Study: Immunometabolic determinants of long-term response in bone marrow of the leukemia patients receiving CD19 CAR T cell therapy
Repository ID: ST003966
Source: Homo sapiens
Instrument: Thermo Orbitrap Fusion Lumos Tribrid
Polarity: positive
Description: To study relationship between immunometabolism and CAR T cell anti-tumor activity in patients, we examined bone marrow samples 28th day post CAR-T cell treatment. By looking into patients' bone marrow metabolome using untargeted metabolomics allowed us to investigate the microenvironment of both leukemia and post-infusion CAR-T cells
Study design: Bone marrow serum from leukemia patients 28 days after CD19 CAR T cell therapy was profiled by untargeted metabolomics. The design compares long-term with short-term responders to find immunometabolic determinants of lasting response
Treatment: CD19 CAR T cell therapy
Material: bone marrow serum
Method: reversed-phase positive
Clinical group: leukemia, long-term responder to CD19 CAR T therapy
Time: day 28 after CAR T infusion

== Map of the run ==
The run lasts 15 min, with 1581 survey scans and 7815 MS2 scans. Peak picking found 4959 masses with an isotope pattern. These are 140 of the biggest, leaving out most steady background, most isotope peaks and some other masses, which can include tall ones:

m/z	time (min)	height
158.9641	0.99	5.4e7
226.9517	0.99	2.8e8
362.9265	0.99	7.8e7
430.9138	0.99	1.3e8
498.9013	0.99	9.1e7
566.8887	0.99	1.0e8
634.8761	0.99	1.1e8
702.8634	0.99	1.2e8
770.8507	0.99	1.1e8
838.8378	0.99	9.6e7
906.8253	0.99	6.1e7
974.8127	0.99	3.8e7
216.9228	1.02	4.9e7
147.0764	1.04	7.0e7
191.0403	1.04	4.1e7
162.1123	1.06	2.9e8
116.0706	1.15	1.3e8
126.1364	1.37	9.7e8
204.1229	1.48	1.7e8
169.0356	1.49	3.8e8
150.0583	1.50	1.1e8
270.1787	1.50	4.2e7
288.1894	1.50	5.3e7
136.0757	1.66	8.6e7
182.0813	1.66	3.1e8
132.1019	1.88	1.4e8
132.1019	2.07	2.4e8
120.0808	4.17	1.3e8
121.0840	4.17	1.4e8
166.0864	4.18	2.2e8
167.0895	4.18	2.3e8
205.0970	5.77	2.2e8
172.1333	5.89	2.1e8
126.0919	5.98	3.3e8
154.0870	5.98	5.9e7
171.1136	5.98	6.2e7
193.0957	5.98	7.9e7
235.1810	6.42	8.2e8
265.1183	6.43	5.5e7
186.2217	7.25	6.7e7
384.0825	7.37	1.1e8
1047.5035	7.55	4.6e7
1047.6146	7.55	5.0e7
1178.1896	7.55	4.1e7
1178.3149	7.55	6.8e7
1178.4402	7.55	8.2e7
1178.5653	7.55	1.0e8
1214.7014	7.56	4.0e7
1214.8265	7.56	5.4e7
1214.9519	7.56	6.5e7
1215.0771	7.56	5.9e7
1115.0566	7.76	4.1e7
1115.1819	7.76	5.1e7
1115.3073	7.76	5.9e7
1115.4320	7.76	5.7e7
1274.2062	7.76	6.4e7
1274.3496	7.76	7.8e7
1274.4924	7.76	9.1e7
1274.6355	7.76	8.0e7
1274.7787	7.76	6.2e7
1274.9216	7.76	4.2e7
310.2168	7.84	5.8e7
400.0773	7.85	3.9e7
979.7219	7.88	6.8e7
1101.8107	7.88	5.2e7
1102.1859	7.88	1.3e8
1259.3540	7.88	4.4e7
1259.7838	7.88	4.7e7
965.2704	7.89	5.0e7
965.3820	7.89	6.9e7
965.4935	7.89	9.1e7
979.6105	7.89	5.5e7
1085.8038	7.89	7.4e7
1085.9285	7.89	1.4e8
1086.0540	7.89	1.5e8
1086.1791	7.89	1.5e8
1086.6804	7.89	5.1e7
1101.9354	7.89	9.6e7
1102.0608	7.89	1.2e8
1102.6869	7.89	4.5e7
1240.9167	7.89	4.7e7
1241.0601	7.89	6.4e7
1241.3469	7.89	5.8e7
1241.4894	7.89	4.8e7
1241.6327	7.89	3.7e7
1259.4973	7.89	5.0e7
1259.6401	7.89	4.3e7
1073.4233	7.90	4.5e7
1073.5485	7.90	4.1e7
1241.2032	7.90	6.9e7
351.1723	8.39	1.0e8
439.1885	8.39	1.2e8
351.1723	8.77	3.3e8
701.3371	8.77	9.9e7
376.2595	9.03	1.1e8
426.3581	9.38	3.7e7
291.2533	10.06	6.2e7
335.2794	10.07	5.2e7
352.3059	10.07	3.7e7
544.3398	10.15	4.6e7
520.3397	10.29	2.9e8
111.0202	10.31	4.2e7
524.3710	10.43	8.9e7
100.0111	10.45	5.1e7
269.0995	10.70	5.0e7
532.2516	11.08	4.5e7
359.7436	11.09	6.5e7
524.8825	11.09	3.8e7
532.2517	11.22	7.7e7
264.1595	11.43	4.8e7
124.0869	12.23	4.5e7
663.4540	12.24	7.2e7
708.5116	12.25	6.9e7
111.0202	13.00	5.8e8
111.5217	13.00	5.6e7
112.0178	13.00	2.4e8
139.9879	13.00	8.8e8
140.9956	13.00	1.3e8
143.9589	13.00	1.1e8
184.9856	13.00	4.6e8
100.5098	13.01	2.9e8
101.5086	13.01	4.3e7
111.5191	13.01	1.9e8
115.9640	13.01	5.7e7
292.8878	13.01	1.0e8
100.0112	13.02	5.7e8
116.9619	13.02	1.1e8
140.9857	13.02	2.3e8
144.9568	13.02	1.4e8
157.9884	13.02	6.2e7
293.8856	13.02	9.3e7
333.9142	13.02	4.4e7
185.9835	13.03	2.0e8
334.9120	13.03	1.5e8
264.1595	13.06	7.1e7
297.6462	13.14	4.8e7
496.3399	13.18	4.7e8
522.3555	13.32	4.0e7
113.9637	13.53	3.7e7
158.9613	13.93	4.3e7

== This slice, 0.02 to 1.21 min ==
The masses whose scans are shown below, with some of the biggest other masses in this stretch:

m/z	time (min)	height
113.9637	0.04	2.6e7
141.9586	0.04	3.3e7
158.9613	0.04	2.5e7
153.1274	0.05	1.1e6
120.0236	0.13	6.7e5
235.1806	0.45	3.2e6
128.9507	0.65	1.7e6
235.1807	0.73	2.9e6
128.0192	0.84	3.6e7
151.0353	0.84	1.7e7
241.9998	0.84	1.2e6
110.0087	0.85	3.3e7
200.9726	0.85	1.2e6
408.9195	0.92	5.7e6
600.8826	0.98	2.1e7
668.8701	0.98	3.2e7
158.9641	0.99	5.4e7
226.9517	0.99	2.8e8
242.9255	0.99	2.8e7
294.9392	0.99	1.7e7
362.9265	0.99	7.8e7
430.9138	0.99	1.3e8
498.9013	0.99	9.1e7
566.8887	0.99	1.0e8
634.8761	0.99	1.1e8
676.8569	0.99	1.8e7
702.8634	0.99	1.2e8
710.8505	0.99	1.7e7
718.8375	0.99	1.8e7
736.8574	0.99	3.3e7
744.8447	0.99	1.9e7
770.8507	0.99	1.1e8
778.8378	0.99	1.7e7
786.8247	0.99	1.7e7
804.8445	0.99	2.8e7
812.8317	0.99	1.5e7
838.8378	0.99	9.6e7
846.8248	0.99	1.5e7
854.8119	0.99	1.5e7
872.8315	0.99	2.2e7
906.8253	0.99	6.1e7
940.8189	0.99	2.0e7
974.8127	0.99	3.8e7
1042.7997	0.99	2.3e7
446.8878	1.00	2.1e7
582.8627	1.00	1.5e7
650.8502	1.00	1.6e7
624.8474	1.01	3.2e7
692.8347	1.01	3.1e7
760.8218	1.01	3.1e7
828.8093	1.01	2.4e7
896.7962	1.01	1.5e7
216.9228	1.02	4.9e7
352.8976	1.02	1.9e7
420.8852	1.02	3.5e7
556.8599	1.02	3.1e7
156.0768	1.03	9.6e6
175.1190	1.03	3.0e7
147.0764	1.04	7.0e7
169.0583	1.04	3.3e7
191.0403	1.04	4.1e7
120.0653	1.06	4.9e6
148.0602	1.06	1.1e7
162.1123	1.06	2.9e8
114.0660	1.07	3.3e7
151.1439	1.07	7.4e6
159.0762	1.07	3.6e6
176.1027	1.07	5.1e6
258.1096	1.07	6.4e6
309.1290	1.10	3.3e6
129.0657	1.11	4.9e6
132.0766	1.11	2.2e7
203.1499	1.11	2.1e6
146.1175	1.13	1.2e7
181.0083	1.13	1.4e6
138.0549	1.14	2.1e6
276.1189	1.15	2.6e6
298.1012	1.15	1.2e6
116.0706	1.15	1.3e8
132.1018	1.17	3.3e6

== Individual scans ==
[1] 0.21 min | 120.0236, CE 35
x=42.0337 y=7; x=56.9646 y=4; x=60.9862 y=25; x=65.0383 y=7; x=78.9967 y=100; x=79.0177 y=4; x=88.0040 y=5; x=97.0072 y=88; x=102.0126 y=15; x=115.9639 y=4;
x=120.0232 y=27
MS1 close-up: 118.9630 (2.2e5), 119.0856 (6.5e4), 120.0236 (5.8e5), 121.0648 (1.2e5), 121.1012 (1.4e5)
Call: Losses from the precursor: H2O to 102.0126. Small ions: 42.0337 C2H4N+.

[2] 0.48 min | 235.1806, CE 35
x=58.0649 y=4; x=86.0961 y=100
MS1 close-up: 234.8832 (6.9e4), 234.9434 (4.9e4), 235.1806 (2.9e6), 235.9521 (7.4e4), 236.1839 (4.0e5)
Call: Ion C14H23N2O+, likely [M+H]+ of C14H22N2O; structure open. Confidence 0.99.
Assigned peaks: 86.0961 C5H12N+

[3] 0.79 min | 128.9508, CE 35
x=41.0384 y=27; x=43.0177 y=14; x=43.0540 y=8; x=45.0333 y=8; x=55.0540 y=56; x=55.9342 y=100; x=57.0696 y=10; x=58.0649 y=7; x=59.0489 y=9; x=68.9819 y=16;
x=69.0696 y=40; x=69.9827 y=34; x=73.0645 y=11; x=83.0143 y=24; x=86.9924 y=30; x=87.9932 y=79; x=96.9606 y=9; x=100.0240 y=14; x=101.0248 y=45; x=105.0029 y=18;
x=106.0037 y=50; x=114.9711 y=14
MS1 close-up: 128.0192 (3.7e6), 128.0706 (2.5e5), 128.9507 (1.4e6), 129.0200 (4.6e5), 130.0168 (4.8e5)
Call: Ion formula probably C2H3Cl2O2+. This spectrum alone may not be enough to confirm it. Some main peaks are unassigned, so the spectrum may be mixed.

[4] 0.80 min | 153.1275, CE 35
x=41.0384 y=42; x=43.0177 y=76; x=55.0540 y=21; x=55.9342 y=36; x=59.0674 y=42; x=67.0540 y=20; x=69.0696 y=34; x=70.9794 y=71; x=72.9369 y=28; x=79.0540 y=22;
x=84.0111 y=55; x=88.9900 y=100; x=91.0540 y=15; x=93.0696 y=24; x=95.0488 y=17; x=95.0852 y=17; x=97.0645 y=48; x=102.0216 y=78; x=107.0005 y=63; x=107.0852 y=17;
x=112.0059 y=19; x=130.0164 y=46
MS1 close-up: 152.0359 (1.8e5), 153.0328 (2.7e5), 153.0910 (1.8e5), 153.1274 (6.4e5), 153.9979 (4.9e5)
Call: Composition C10H17O+; not identified further. Some main peaks are unassigned, so the spectrum may be mixed. The spectrum may be mixed.

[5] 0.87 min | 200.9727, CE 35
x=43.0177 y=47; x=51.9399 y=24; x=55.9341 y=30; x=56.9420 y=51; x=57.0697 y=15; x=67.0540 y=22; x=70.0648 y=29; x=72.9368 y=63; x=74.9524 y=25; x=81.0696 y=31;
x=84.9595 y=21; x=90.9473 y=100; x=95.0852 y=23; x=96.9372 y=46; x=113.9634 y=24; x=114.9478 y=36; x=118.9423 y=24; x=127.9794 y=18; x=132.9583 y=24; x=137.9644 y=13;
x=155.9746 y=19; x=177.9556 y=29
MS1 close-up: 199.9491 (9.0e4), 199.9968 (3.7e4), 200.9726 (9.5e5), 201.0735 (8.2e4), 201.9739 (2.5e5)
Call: Likely inorganic or metal-containing ion. Confidence 0.80.

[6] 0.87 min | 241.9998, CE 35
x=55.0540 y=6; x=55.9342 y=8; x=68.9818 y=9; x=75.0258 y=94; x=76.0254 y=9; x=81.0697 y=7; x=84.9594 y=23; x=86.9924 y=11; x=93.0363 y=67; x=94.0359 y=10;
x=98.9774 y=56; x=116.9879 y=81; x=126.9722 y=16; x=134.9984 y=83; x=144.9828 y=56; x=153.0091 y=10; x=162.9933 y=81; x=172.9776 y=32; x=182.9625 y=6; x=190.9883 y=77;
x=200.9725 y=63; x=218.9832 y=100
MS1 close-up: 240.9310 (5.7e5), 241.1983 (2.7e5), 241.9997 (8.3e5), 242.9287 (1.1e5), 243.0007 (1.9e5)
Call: No annotation.

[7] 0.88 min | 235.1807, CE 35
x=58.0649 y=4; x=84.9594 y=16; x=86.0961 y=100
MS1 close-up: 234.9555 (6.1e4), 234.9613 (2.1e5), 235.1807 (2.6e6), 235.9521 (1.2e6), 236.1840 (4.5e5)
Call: Ion C14H23N2O+, likely [M+H]+ of C14H22N2O; structure open. Confidence 0.99.
Assigned peaks: 86.0961 C5H12N+ | 58.0649 C3H8N+

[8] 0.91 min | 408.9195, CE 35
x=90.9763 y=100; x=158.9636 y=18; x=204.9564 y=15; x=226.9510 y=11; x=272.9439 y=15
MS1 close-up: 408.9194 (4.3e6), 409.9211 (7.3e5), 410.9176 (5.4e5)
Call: Likely inorganic or metal-containing ion. Confidence 0.80.

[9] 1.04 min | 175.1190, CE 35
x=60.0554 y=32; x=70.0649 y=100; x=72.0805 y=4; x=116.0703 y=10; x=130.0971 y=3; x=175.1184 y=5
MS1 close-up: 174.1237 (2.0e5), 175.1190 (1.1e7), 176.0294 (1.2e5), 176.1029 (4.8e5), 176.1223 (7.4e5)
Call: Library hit: Arginine; C6H14N4O2; [M+H]+; N=C(N)NCCCC(N)C(=O)O. No standard was run, so an isomer is possible. Belongs to Organic acids and derivatives / Carboxylic acids and derivatives.
Assigned peaks: 175.1184 C6H15N4O2+ precursor | 130.0971 C5H12N3O+ | 116.0703 C5H10NO2+ (*CCCC(N)C(=O)O) | 72.0805 C4H10N+ | 70.0649 C4H8N+

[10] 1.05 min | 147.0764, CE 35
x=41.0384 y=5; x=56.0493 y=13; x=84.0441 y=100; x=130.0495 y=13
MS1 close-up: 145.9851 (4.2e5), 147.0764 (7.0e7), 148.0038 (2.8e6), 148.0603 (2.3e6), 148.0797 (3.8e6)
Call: [M+H]+, C5H10N2O3, N=C(O)CCC(N)C(=O)O, Glutamine [level 2]. (Carboxylic acids and derivatives).
Assigned peaks: 130.0495 C5H8NO3+ | 84.0441 C4H6NO+ | 56.0493 C3H6N+

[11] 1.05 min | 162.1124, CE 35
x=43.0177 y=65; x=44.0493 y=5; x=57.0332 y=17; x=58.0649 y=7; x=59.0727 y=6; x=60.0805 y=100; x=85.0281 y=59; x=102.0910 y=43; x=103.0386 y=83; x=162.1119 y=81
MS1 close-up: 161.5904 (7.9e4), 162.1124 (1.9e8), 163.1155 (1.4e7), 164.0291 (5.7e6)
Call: Composition C7H16NO3+; not identified further. Confidence 1.00. Likely class: Organonitrogen compounds.
Assigned peaks: 162.1119 C7H16NO3+ precursor | 103.0386 C4H7O3+ | 102.0910 C5H12NO+ | 85.0281 C4H5O2+ | 60.0805 C3H10N+ | 58.0649 C3H8N+ | 57.0332 C3H5O+ | 44.0493 C2H6N+ | 43.0177 C2H3O+

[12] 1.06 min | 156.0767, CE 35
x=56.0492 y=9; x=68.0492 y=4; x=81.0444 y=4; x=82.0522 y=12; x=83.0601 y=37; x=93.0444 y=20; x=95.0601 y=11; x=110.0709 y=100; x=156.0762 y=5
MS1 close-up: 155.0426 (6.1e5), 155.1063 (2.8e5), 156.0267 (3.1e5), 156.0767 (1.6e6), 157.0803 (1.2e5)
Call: Level 2: histidine | C6H9N3O2 | [M+H]+ | NC(Cc1cnc[nH]1)C(=O)O A positional isomer or stereoisomer could give the same spectrum.
Assigned peaks: 156.0762 C6H10N3O2+ precursor | 110.0709 C5H8N3+ histidine immonium | 95.0601 C5H7N2+ | 93.0444 C5H5N2+ | 83.0601 C4H7N2+ (*Cc1cnc[nH]1) | 81.0444 C4H5N2+ (*Cc1cnc[nH]1) | 68.0492 C4H6N+ | 56.0492 C3H6N+

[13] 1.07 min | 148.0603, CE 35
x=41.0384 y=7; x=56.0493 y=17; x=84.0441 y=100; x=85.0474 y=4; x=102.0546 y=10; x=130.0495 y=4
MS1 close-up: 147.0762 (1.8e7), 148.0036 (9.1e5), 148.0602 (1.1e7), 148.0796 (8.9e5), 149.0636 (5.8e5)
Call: [M+H]+ of glutamic acid (C5H9NO4); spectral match. NC(CCC(=O)O)C(=O)O.
Assigned peaks: 102.0546 C4H8NO2+ | 84.0441 C4H6NO+ | 56.0493 C3H6N+ | 41.0384 C3H5+

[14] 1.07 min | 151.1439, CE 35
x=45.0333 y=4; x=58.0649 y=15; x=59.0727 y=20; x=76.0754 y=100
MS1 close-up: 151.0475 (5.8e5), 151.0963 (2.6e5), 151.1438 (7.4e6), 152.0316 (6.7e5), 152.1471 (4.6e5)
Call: Composition C6H19N2O2+; not identified further. Confidence 1.00. Likely class: Organonitrogen compounds.
Assigned peaks: 76.0754 C3H10NO+ | 58.0649 C3H8N+

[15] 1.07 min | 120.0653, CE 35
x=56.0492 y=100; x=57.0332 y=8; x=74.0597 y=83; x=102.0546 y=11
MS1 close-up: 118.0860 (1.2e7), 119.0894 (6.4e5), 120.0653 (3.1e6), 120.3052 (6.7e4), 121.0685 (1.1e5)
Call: Ion C4H10NO3+, likely [M+H]+ of C4H9NO3; structure open. Confidence 1.00. Likely class: Carboxylic acids and derivatives.
Assigned peaks: 102.0546 C4H8NO2+ | 74.0597 C3H8NO+ | 57.0332 C3H5O+ | 56.0492 C3H6N+

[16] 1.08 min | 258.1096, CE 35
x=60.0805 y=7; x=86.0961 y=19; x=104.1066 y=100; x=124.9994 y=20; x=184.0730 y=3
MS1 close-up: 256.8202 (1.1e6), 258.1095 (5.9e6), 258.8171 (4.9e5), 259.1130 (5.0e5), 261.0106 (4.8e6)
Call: Composition C8H21NO6P+; not identified further. Confidence 1.00. Likely class: Glycerophospholipids.
Assigned peaks: 124.9994 C2H6O4P+ | 104.1066 C5H14NO+ | 86.0961 C5H12N+ | 60.0805 C3H10N+

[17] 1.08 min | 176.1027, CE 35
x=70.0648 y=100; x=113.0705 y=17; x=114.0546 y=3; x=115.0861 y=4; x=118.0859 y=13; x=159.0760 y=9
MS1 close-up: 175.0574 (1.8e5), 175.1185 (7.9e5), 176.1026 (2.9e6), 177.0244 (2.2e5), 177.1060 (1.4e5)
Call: [M+H]+, C6H13N3O3, NC(=O)NCCCC(N)C(=O)O, Citrulline [level 2].
Assigned peaks: 159.0760 C6H11N2O3+ | 115.0861 C5H11N2O+ | 114.0546 C5H8NO2+ | 113.0705 C5H9N2O+ | 70.0648 C4H8N+

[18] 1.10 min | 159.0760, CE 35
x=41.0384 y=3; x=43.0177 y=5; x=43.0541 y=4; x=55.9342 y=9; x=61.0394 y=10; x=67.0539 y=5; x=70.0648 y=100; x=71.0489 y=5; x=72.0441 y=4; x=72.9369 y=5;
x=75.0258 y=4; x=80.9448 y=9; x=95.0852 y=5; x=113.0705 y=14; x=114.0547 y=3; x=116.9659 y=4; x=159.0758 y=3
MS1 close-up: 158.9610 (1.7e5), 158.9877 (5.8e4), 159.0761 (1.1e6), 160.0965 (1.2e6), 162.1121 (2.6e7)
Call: Composition C6H11N2O3+; not identified further. Confidence 0.97.
Assigned peaks: 159.0758 C6H11N2O3+ precursor | 113.0705 C5H9N2O+ | 72.0441 C3H6NO+ | 71.0489 C4H7O+ | 70.0648 C4H8N+ | 67.0539 C5H7+ | 43.0541 C3H7+ | 43.0177 C2H3O+

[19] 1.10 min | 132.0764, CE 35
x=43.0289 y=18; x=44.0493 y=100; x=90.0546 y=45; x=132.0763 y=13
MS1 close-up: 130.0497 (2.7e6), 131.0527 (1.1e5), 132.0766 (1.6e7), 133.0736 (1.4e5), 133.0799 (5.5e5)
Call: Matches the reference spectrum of Creatine. Formula C4H9N3O2, ion [M+H]+, structure CN(CC(=O)O)C(=N)N.
Assigned peaks: 132.0763 C4H10N3O2+ precursor | 90.0546 C3H8NO2+ | 44.0493 C2H6N+

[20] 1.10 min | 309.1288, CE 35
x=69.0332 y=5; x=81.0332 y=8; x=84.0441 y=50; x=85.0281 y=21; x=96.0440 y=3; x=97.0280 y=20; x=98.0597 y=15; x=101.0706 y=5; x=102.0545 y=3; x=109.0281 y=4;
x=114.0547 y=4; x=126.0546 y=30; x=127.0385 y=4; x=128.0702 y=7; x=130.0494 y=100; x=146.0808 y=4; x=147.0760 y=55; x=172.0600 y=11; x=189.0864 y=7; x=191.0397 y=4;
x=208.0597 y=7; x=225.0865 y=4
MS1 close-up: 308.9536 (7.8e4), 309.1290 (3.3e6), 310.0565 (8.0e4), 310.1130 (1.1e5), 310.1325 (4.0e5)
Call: Ion C11H21N2O8+, likely [M+H]+ of C11H20N2O8; structure open. Confidence 0.98.
Candidates for C11H20N2O8 [M+H]+, with the chance of each: NC(=O)CCC(NCC1(O)OCC(O)C(O)C1O)C(=O)O, p=12% | NC(=O)CCC(NCC(=O)C(O)C(O)C(O)CO)C(=O)O, p=10% | NC(=O)CCC(NC(C=O)C(O)C(O)C(O)CO)C(=O)O (in silico), p=9% | NC(=O)CCC(NC1OC(CO)C(O)C(O)C1O)C(=O)O, p=5% | other, p=64%
Assigned peaks: 225.0865 C10H13N2O4+ | 208.0597 C10H10NO4+ | 189.0864 C7H13N2O4+ | 172.0600 C7H10NO4+ | 147.0760 C5H11N2O3+ | 130.0494 C5H8NO3+ | 128.0702 C6H10NO2+ | 126.0546 C6H8NO2+ | 101.0706 C4H9N2O+ | 98.0597 C5H8NO+ | 97.0280 C5H5O2+ | 85.0281 C4H5O2+ | 84.0441 C4H6NO+ | 81.0332 C5H5O+ | 69.0332 C4H5O+

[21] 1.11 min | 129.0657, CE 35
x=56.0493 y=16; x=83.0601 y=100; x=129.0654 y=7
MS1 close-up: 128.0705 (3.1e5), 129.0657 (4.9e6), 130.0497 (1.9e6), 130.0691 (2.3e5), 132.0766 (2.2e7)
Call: Ion C5H9N2O2+, likely [M+H]+ of C5H8N2O2; structure open. Confidence 0.80. Likely class: Carboxylic acids and derivatives.
Candidates for C5H8N2O2 [M+H]+, with the chance of each: 2-Amino-4-cyanobutanoic acid, N#CCCC(N)C(=O)O, p=14% | other, p=86%
Assigned peaks: 129.0654 C5H9N2O2+ precursor | 83.0601 C4H7N2+ | 56.0493 C3H6N+

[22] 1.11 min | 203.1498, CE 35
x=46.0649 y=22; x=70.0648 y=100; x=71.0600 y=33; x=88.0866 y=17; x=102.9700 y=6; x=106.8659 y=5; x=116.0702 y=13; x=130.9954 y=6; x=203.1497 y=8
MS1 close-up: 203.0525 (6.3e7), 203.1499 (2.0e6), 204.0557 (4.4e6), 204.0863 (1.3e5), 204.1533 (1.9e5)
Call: Ion C8H19N4O2+, likely [M+H]+ of C8H18N4O2; structure open. Confidence 0.97. Likely class: Carboxylic acids and derivatives.
Assigned peaks: 203.1497 C8H19N4O2+ precursor | 116.0702 C5H10NO2+ | 88.0866 C3H10N3+ | 71.0600 C3H7N2+ | 70.0648 C4H8N+ | 46.0649 C2H8N+

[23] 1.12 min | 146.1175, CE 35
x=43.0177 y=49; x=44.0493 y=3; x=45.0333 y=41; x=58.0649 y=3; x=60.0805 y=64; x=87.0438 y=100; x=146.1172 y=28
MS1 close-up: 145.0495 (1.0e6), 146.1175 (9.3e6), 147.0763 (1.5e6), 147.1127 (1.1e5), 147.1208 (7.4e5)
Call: Ion C7H16NO2+, likely [M]+ of C7H16NO2; structure open. Confidence 0.90.
Candidates for C7H16NO2 [M]+, with the chance of each: Deoxycarnitine, C[N+](C)(C)CCCC(=O)O, p=31% | Acetylcholine, CC(=O)OCC[N+](C)(C)C, p=10% | other, p=59%
Assigned peaks: 146.1172 C7H16NO2+ precursor | 87.0438 C4H7O2+ | 60.0805 C3H10N+ | 45.0333 C2H5O+ | 43.0177 C2H3O+

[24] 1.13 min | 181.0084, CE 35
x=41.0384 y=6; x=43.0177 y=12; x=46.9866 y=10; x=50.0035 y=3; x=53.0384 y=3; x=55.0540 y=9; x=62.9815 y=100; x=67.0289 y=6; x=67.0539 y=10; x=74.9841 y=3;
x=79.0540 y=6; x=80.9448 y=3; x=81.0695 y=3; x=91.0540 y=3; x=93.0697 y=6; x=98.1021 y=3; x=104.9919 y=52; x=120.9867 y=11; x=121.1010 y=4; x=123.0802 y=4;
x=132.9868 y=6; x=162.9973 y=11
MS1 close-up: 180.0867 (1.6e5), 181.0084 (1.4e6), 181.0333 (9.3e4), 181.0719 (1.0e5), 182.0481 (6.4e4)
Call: Likely inorganic or metal-containing ion. Confidence 0.80.

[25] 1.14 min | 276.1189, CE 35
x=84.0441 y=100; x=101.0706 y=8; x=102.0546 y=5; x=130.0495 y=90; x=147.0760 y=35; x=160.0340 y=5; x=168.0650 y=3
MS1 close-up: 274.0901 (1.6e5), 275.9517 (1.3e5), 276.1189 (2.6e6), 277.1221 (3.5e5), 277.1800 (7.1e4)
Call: Composition C10H18N3O6+; not identified further. Confidence 1.00. Likely class: Carboxylic acids and derivatives.
Assigned peaks: 160.0340 C4H6N3O4+ | 147.0760 C5H11N2O3+ | 130.0495 C5H8NO3+ | 102.0546 C4H8NO2+ | 101.0706 C4H9N2O+ | 84.0441 C4H6NO+

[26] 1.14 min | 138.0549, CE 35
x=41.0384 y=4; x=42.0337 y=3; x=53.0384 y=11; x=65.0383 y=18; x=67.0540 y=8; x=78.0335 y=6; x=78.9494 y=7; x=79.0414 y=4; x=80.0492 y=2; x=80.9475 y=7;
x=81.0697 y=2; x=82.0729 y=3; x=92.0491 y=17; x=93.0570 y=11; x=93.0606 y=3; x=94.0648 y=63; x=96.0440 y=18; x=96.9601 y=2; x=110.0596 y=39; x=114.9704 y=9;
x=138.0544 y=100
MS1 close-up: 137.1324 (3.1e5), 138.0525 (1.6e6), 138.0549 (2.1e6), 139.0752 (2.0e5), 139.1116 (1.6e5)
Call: Composition C7H8NO2+; not identified further. Confidence 1.00. Likely class: Pyridines and derivatives.
Assigned peaks: 138.0544 C7H8NO2+ precursor | 110.0596 C6H8NO+ | 96.0440 C5H6NO+ | 94.0648 C6H8N+ | 93.0570 C6H7N+• | 92.0491 C6H6N+ | 78.0335 C5H4N+ | 67.0540 C5H7+ | 65.0383 C5H5+ | 53.0384 C4H5+ | 42.0337 C2H4N+ | 41.0384 C3H5+

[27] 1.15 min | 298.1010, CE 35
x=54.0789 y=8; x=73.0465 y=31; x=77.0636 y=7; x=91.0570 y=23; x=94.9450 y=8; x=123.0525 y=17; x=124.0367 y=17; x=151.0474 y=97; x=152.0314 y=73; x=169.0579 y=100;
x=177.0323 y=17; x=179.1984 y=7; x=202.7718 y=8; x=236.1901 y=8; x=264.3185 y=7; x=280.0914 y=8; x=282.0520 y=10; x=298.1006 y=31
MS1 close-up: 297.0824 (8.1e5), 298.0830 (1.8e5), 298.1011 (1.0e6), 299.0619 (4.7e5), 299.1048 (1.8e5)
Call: [M+Na]+ of C10H17N3O6; a weak lead is gamma-Glutamylglutamine, NC(=O)CCC(NC(=O)CCC(N)C(=O)O)C(=O)O or something close to it. Confidence 0.62. Likely class: Carboxylic acids and derivatives.
Candidates for C10H17N3O6 [M+Na]+, with the chance of each: gamma-Glutamylglutamine, NC(=O)CCC(NC(=O)CCC(N)C(=O)O)C(=O)O, p=39% | other, p=61%
Assigned peaks: 298.1006 C10H17N3NaO6+ precursor | 169.0579 C5H10N2NaO3+ | 152.0314 C5H7NNaO3+ | 151.0474 C5H8N2NaO2+ | 124.0367 C4H7NNaO2+ | 123.0525 C4H8N2NaO+

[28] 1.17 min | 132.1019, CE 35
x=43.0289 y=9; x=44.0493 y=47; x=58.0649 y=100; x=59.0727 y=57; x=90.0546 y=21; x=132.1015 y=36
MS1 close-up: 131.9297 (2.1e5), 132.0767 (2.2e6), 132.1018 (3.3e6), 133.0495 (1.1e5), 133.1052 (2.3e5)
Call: Composition C6H14NO2+; not identified further. A better scan would help confirm this. Confidence 0.98.
Candidates for C6H13NO2 [M+H]+, with the chance of each: Alanine betaine, CC(C(=O)[O-])[N+](C)(C)C, p=10% | other, p=90%
Assigned peaks: 132.1015 C6H14NO2+ precursor | 90.0546 C3H8NO2+ | 58.0649 C3H8N+ | 44.0493 C2H6N+

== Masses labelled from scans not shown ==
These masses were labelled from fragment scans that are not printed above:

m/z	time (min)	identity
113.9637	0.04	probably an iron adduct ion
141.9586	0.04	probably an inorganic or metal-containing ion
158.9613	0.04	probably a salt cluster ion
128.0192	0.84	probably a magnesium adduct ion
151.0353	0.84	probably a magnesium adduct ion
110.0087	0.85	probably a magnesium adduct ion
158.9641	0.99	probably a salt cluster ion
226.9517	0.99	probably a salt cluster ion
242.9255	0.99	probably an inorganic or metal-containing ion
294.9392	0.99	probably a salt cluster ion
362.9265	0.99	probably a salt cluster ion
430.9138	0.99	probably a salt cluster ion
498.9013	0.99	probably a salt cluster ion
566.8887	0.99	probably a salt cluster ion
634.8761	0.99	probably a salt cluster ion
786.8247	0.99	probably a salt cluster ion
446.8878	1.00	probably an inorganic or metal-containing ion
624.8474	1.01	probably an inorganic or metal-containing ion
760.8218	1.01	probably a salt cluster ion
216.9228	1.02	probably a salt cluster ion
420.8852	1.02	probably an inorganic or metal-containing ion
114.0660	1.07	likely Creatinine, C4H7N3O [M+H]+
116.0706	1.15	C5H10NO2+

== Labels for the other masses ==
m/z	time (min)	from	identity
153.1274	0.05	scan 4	probably C10H17O+ (the spectrum may be mixed)
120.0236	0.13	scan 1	unknown
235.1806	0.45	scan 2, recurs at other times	probably C14H22N2O [M+H]+ (perhaps background, or a peak's tail)
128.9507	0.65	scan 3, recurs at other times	tentatively C2H3Cl2O2+ (the spectrum may be mixed) (perhaps background, or a peak's tail)
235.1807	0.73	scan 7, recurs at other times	probably C14H22N2O [M+H]+ (perhaps background, or a peak's tail)
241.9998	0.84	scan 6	unknown
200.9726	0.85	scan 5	probably an inorganic or metal-containing ion
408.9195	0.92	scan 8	probably an inorganic or metal-containing ion
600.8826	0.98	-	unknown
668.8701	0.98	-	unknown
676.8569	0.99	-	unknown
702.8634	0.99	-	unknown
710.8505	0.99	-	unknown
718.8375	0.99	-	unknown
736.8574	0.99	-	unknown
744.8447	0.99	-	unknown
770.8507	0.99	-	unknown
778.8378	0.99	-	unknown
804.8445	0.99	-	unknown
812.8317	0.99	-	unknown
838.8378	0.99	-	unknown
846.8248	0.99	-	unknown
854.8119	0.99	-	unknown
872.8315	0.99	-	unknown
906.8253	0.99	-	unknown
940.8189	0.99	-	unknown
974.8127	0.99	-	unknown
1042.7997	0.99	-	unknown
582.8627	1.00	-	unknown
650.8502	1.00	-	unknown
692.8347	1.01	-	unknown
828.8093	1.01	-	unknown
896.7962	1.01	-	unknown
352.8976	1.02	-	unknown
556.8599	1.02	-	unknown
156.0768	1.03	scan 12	putatively histidine, C6H9N3O2 [M+H]+
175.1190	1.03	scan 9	putatively Arginine, C6H14N4O2 [M+H]+
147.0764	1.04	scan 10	putatively Glutamine, C5H10N2O3 [M+H]+
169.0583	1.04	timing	probably [M+Na]+ of the molecule that gives 147.0764 (putatively Glutamine)
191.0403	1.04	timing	probably [M+2Na-H]+ of the molecule that gives 147.0764 (putatively Glutamine)
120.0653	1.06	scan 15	probably C4H9NO3 [M+H]+
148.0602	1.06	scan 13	putatively glutamic acid, C5H9NO4 [M+H]+
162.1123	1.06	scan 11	C7H16NO3+
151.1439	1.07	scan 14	C6H19N2O2+
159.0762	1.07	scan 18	C6H11N2O3+
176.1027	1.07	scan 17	putatively Citrulline, C6H13N3O3 [M+H]+
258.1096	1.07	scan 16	C8H21NO6P+
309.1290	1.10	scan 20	probably C11H20N2O8 [M+H]+
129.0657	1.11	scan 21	probably C5H8N2O2 [M+H]+
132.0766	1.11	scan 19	putatively Creatine, C4H9N3O2 [M+H]+
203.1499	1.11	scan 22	probably C8H18N4O2 [M+H]+
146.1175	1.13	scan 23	probably C7H16NO2 [M]+
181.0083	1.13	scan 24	probably an inorganic or metal-containing ion
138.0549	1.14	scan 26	C7H8NO2+
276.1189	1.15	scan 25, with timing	probably [M+H]+ of the molecule that gives 298.1012 (tentatively gamma-Glutamylglutamine or an isomer)
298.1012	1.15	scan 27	tentatively gamma-Glutamylglutamine or an isomer, C10H17N3O6 [M+Na]+
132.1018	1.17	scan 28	probably C6H14NO2+

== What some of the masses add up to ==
- At 1.04 min, 3 masses probably come from one molecule, putatively Glutamine (C5H10N2O3): 147.0764 [M+H]+, 169.0583 [M+Na]+ and 191.0403 [M+2Na-H]+.
- At 1.15 min, 2 masses probably come from one molecule, tentatively gamma-Glutamylglutamine or an isomer (C10H17N3O6): 298.1012 [M+Na]+ and 276.1189 [M+H]+.